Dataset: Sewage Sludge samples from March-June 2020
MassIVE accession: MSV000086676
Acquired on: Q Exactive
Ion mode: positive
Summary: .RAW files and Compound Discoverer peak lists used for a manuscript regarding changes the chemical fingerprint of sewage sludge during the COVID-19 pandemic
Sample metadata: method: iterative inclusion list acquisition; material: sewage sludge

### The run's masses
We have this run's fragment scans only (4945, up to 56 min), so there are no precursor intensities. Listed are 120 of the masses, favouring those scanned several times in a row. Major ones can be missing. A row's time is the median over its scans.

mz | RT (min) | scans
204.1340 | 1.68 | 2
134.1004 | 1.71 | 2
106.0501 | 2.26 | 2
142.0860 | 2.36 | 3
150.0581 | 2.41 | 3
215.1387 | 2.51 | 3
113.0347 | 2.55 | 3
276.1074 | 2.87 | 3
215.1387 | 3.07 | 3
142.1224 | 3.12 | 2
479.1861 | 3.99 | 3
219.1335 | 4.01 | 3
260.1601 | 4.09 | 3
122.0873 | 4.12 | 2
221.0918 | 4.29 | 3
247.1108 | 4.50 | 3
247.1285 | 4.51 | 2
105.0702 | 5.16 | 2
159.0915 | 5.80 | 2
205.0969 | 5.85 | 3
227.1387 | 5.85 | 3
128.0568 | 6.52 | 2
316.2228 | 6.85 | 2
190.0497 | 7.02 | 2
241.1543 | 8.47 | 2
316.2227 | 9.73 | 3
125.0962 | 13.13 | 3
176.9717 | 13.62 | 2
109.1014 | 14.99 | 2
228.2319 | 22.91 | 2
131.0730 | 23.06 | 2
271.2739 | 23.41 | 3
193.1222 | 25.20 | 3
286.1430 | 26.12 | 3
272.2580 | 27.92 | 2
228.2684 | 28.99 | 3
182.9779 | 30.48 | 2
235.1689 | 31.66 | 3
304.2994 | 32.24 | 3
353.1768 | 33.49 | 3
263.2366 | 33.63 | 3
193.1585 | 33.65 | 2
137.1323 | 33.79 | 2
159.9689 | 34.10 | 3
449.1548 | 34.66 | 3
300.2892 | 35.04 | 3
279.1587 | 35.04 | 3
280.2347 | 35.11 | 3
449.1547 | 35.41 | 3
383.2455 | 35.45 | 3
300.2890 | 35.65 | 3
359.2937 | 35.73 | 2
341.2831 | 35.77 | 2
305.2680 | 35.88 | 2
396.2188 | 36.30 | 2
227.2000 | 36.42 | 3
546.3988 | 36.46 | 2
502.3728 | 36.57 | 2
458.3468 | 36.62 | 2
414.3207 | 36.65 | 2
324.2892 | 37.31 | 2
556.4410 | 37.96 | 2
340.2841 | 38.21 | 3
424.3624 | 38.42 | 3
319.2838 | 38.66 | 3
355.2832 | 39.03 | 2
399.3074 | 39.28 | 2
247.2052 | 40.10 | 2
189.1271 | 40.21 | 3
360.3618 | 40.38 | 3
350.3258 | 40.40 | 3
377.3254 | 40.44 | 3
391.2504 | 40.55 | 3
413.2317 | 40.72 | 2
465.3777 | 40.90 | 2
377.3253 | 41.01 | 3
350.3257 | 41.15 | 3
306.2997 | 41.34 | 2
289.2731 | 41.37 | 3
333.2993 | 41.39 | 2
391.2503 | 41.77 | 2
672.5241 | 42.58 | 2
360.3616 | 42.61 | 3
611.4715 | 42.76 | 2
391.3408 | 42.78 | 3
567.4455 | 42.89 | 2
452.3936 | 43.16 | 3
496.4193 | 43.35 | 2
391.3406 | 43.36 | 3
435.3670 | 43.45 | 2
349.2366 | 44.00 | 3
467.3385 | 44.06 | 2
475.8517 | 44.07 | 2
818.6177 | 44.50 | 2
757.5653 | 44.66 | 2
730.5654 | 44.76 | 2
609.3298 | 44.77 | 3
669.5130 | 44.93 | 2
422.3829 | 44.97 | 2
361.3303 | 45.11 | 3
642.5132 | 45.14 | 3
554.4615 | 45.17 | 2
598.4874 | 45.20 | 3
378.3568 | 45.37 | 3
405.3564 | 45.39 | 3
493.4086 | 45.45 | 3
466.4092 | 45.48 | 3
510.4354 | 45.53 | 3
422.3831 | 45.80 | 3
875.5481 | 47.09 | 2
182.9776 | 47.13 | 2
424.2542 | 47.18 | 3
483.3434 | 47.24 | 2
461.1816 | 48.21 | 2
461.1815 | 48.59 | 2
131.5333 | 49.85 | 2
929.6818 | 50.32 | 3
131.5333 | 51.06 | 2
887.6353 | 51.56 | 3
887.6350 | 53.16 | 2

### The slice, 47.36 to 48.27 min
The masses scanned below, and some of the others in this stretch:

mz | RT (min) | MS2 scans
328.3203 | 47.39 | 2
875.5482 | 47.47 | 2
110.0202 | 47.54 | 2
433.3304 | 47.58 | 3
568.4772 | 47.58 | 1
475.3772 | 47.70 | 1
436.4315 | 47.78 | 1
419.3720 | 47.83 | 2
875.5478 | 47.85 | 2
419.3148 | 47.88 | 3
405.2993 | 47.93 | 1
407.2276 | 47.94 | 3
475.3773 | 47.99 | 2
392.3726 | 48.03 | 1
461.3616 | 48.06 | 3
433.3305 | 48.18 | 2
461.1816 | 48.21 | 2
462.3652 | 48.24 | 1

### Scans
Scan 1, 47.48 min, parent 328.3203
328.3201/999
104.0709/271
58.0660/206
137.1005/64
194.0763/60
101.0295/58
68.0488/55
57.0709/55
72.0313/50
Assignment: The ion is C20H42NO2+. This scan alone may not settle the call.
Fragment ions:
- 57.0709 = C4H9+
- 58.0660 = C3H8N+
- 68.0488 = C4H6N+
- 104.0709 = C4H10NO2+
- 328.3201 = C20H42NO2+ precursor
Candidates for C20H41NO2 [M+H]+, with the chance of each:
- 18% carboxymethyl-hexadecyl-dimethylazanium, CCCCCCCCCCCCCCCC[N+](C)(C)CC(=O)[O-]
- 82% other

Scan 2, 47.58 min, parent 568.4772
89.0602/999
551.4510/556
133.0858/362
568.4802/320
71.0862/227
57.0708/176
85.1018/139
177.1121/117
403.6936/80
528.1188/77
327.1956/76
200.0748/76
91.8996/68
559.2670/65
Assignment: [M+NH4]+ of C30H62O8; a weak lead is CCCCCCCCCCCCCCCCOCCOCCOCCOCCOCCOCCOCCO or something close to it.
Fragment ions:
- 57.0708 = C4H9+
- 71.0862 = C5H11+
- 85.1018 = C6H13+
- 568.4802 = C30H66NO8+ precursor

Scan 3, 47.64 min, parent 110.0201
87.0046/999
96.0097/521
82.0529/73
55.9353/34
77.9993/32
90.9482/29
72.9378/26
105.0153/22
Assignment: Reads as inorganic or metal-containing ion.

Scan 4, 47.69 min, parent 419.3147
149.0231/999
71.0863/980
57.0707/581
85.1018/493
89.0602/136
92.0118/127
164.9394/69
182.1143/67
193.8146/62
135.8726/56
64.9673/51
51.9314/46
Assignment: By mass alone: 89.0602 C4H9O2+, 85.1018 C6H13+. Formula: undetermined. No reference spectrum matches.

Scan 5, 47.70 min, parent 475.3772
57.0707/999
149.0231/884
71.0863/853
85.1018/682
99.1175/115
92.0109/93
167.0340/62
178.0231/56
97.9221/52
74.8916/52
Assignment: Ion C30H51O4+, likely [M+H]+ of C30H50O4; structure open.
Fragment ions:
- 57.0707 = C4H9+
- 71.0863 = C5H11+
- 85.1018 = C6H13+
- 99.1175 = C7H15+
- 149.0231 = C8H5O3+
- 167.0340 = C8H7O4+
Candidates for C30H50O4 [M+H]+, with the chance of each:
- 15% bis(9-methyldecyl) benzene-1,2-dicarboxylate, CC(C)CCCCCCCCOC(=O)c1ccccc1C(=O)OCCCCCCCCC(C)C
- 7% Diundecyl phthalate, CCCCCCCCCCCOC(=O)c1ccccc1C(=O)OCCCCCCCCCCC
- 5% bis(3,7,7-trimethyloctyl) benzene-1,2-dicarboxylate, CC(CCCC(C)(C)C)CCOC(=O)c1ccccc1C(=O)OCCC(C)CCCC(C)(C)C
- 73% other

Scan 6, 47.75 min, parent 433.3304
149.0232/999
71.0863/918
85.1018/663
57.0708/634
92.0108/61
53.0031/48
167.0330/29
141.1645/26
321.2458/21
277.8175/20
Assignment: Ion C27H45O4+, likely [M+H]+ of C27H44O4; structure open. Class: Benzene and substituted derivatives.
Fragment ions:
- 53.0031 = C3HO+
- 57.0708 = C4H9+
- 71.0863 = C5H11+
- 85.1018 = C6H13+
- 149.0232 = C8H5O3+
Candidates for C27H44O4 [M+H]+, with the chance of each:
- 14% CC(C)CCCCCCCOC(=O)c1ccccc1C(=O)OCCCCCCC(C)C
- 9% 2-O-decyl 1-O-nonyl benzene-1,2-dicarboxylate, CCCCCCCCCCOC(=O)c1ccccc1C(=O)OCCCCCCCCC
- 77% other

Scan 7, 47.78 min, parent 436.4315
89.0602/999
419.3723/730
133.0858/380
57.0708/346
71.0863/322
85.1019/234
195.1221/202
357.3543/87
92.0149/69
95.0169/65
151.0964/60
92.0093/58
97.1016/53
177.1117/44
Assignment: By mass alone: 97.1016 C7H13+, 89.0602 C4H9O2+, 85.1019 C6H13+. Formula: undetermined. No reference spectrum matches.

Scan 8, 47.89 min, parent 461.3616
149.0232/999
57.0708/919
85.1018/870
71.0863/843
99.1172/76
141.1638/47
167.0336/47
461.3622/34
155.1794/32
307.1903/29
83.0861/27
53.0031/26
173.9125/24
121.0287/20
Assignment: [M+H]+ of C29H48O4; a weak lead is CC(C)CCCCCCCCOC(=O)c1ccccc1C(=O)OCCCCCCCC(C)C or something close to it.
Fragment ions:
- 57.0708 = C4H9+
- 71.0863 = C5H11+
- 85.1018 = C6H13+
- 99.1172 = C7H15+
- 141.1638 = C10H21+
- 149.0232 = C8H5O3+
- 167.0336 = C8H7O4+
- 461.3622 = C29H49O4+ precursor
Candidates for C29H48O4 [M+H]+, with the chance of each:
- 16% CC(C)CCCCCCCCOC(=O)c1ccccc1C(=O)OCCCCCCCC(C)C
- 8% 1-O-decyl 2-O-undecyl benzene-1,2-dicarboxylate, CCCCCCCCCCCOC(=O)c1ccccc1C(=O)OCCCCCCCCCC
- 5% CC(C)CCCCCCCCCCOC(=O)c1ccccc1C(=O)OCCCCCC(C)C
- 4% 1-O-decyl 2-O-(9-methyldecyl) benzene-1,2-dicarboxylate, CCCCCCCCCCOC(=O)c1ccccc1C(=O)OCCCCCCCCC(C)C
- 3% 2-O-(8-methylnonyl) 1-O-undecyl benzene-1,2-dicarboxylate, CCCCCCCCCCCOC(=O)c1ccccc1C(=O)OCCCCCCCC(C)C
- 64% other

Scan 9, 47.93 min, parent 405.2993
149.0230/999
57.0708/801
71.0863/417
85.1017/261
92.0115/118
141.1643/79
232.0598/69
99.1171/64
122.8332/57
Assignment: Ion C25H41O4+, likely [M+H]+ of C25H40O4; structure open. Class: Benzene and substituted derivatives.
Fragment ions:
- 57.0708 = C4H9+
- 71.0863 = C5H11+
- 85.1017 = C6H13+
- 99.1171 = C7H15+
- 141.1643 = C10H21+
- 149.0230 = C8H5O3+
Candidates for C25H40O4 [M+H]+, with the chance of each:
- 20% 1-O-heptyl 2-O-(8-methylnonyl) benzene-1,2-dicarboxylate, CCCCCCCOC(=O)c1ccccc1C(=O)OCCCCCCCC(C)C
- 10% CC(C)CCCCCCCOC(=O)c1ccccc1C(=O)OCCCCC(C)C (in silico)
- 5% CC(C)CCCCCCOC(=O)c1ccccc1C(=O)OCCCCCC(C)C
- 4% CCCCCCCCCCOC(=O)c1ccccc1C(=O)OC(C(C)C)C(C)C
- 61% other

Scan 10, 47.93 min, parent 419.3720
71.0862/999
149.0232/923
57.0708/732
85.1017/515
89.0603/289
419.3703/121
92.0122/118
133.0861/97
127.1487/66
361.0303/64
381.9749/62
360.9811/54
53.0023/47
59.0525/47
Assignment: Best ion formula, uncertain: C24H51O5+.
Fragment ions:
- 53.0023 = C3HO+
- 57.0708 = C4H9+
- 71.0862 = C5H11+
- 85.1017 = C6H13+
- 127.1487 = C9H19+
- 419.3703 = C24H51O5+ precursor
Candidates for C24H50O5 [M+H]+, with the chance of each:
- 49% 2-[2-[2-(2-hexadecoxyethoxy)ethoxy]ethoxy]ethanol, CCCCCCCCCCCCCCCCOCCOCCOCCOCCO
- 51% other

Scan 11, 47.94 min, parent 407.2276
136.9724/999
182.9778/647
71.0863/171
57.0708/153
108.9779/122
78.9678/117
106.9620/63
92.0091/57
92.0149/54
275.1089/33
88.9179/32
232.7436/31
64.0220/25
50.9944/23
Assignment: Ion C20H39O4S2+, likely [M+H]+ of C20H38O4S2; structure open.
Fragment ions:
- 57.0708 = C4H9+
- 71.0863 = C5H11+
- 78.9678 = CH3S2+
- 106.9620 = C2H3OS2+
- 108.9779 = C2H5OS2+
- 136.9724 = C3H5O2S2+
- 182.9778 = C4H7O4S2+
Candidates for C20H38O4S2 [M+H]+, with the chance of each:
- 40% CCCCC(CC)COC(=O)CSSCC(=O)OCC(CC)CCCC
- 6% CC(C)CCCCCOC(=O)CSSCC(=O)OCCCCCC(C)C
- 4% octyl 2-[(2-octoxy-2-oxoethyl)disulfanyl]acetate, CCCCCCCCOC(=O)CSSCC(=O)OCCCCCCCC
- 50% other

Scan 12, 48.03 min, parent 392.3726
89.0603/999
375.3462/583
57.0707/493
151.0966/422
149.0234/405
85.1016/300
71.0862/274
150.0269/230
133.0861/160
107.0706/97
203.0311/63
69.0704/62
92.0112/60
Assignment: [M+NH4]+ of C22H46O4; a weak lead is 1-[2-[2-(2-butoxyethoxy)ethoxy]ethoxy]dodecane, CCCCCCCCCCCCOCCOCCOCCOCCCC or something close to it.
Fragment ions:
- 57.0707 = C4H9+
- 69.0704 = C5H9+
- 71.0862 = C5H11+
- 85.1016 = C6H13+
- 107.0706 = C4H11O3+
- 151.0966 = C6H15O4+

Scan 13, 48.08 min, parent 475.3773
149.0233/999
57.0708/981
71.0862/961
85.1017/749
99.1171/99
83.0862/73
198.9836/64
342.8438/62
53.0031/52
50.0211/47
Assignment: Ion C30H51O4+, likely [M+H]+ of C30H50O4; structure open. Class: Benzene and substituted derivatives.
Fragment ions:
- 53.0031 = C3HO+
- 57.0708 = C4H9+
- 71.0862 = C5H11+
- 83.0862 = C6H11+
- 85.1017 = C6H13+
- 99.1171 = C7H15+
- 149.0233 = C8H5O3+
Candidates for C30H50O4 [M+H]+, with the chance of each:
- 15% bis(9-methyldecyl) benzene-1,2-dicarboxylate, CC(C)CCCCCCCCOC(=O)c1ccccc1C(=O)OCCCCCCCCC(C)C
- 7% Diundecyl phthalate, CCCCCCCCCCCOC(=O)c1ccccc1C(=O)OCCCCCCCCCCC
- 5% bis(3,7,7-trimethyloctyl) benzene-1,2-dicarboxylate, CC(CCCC(C)(C)C)CCOC(=O)c1ccccc1C(=O)OCCC(C)CCCC(C)(C)C
- 73% other

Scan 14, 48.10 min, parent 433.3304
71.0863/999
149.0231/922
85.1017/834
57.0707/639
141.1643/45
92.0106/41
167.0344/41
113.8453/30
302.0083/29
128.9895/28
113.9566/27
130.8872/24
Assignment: Ion C27H45O4+, likely [M+H]+ of C27H44O4; structure open.
Fragment ions:
- 57.0707 = C4H9+
- 71.0863 = C5H11+
- 85.1017 = C6H13+
- 141.1643 = C10H21+
- 149.0231 = C8H5O3+
- 167.0344 = C8H7O4+
Candidates for C27H44O4 [M+H]+, with the chance of each:
- 14% CC(C)CCCCCCCOC(=O)c1ccccc1C(=O)OCCCCCCC(C)C
- 9% 2-O-decyl 1-O-nonyl benzene-1,2-dicarboxylate, CCCCCCCCCCOC(=O)c1ccccc1C(=O)OCCCCCCCCC
- 77% other

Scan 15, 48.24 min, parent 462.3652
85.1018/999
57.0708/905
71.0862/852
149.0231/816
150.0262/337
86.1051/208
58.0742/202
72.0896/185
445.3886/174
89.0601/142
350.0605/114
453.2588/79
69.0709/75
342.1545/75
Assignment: Ion C29H49O4+, likely [M+H]+ of C29H48O4; structure open. What was isolated is the M+1 isotope of that ion.

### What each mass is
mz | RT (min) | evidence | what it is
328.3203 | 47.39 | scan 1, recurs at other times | probably C20H42NO2+ (perhaps background, or a peak's tail)
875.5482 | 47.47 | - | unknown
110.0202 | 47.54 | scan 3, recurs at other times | probably an inorganic or metal-containing ion (perhaps background, or a peak's tail)
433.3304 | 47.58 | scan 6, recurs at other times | probably C27H44O4 [M+H]+ (perhaps background, or a peak's tail)
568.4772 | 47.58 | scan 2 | tentatively CCCCCCCCCCCCCCCCOCCOCCOCCOCCOCCOCCOCCO or an isomer, C30H62O8 [M+NH4]+, usually a lab contaminant
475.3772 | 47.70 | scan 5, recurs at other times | probably C30H50O4 [M+H]+ (perhaps background, or a peak's tail)
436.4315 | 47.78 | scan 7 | unknown
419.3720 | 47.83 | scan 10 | tentatively C24H51O5+
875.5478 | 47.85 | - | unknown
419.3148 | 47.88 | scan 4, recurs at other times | unknown (perhaps background, or a peak's tail)
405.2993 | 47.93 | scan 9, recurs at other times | probably C25H40O4 [M+H]+ (perhaps background, or a peak's tail)
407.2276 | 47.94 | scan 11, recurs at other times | probably C20H38O4S2 [M+H]+ (perhaps background, or a peak's tail)
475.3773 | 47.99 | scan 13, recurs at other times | probably C30H50O4 [M+H]+ (perhaps background, or a peak's tail)
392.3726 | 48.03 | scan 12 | tentatively 1-[2-[2-(2-butoxyethoxy)ethoxy]ethoxy]dodecane or an isomer, C22H46O4 [M+NH4]+, usually a lab contaminant
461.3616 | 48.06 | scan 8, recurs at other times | tentatively CC(C)CCCCCCCCOC(=O)c1ccccc1C(=O)OCCCCCCCC(C)C or an isomer, C29H48O4 [M+H]+, usually a lab contaminant (perhaps background, or a peak's tail)
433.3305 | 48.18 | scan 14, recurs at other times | probably C27H44O4 [M+H]+ (perhaps background, or a peak's tail)
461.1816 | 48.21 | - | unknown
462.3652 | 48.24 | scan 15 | perhaps an isotope peak of C29H49O4+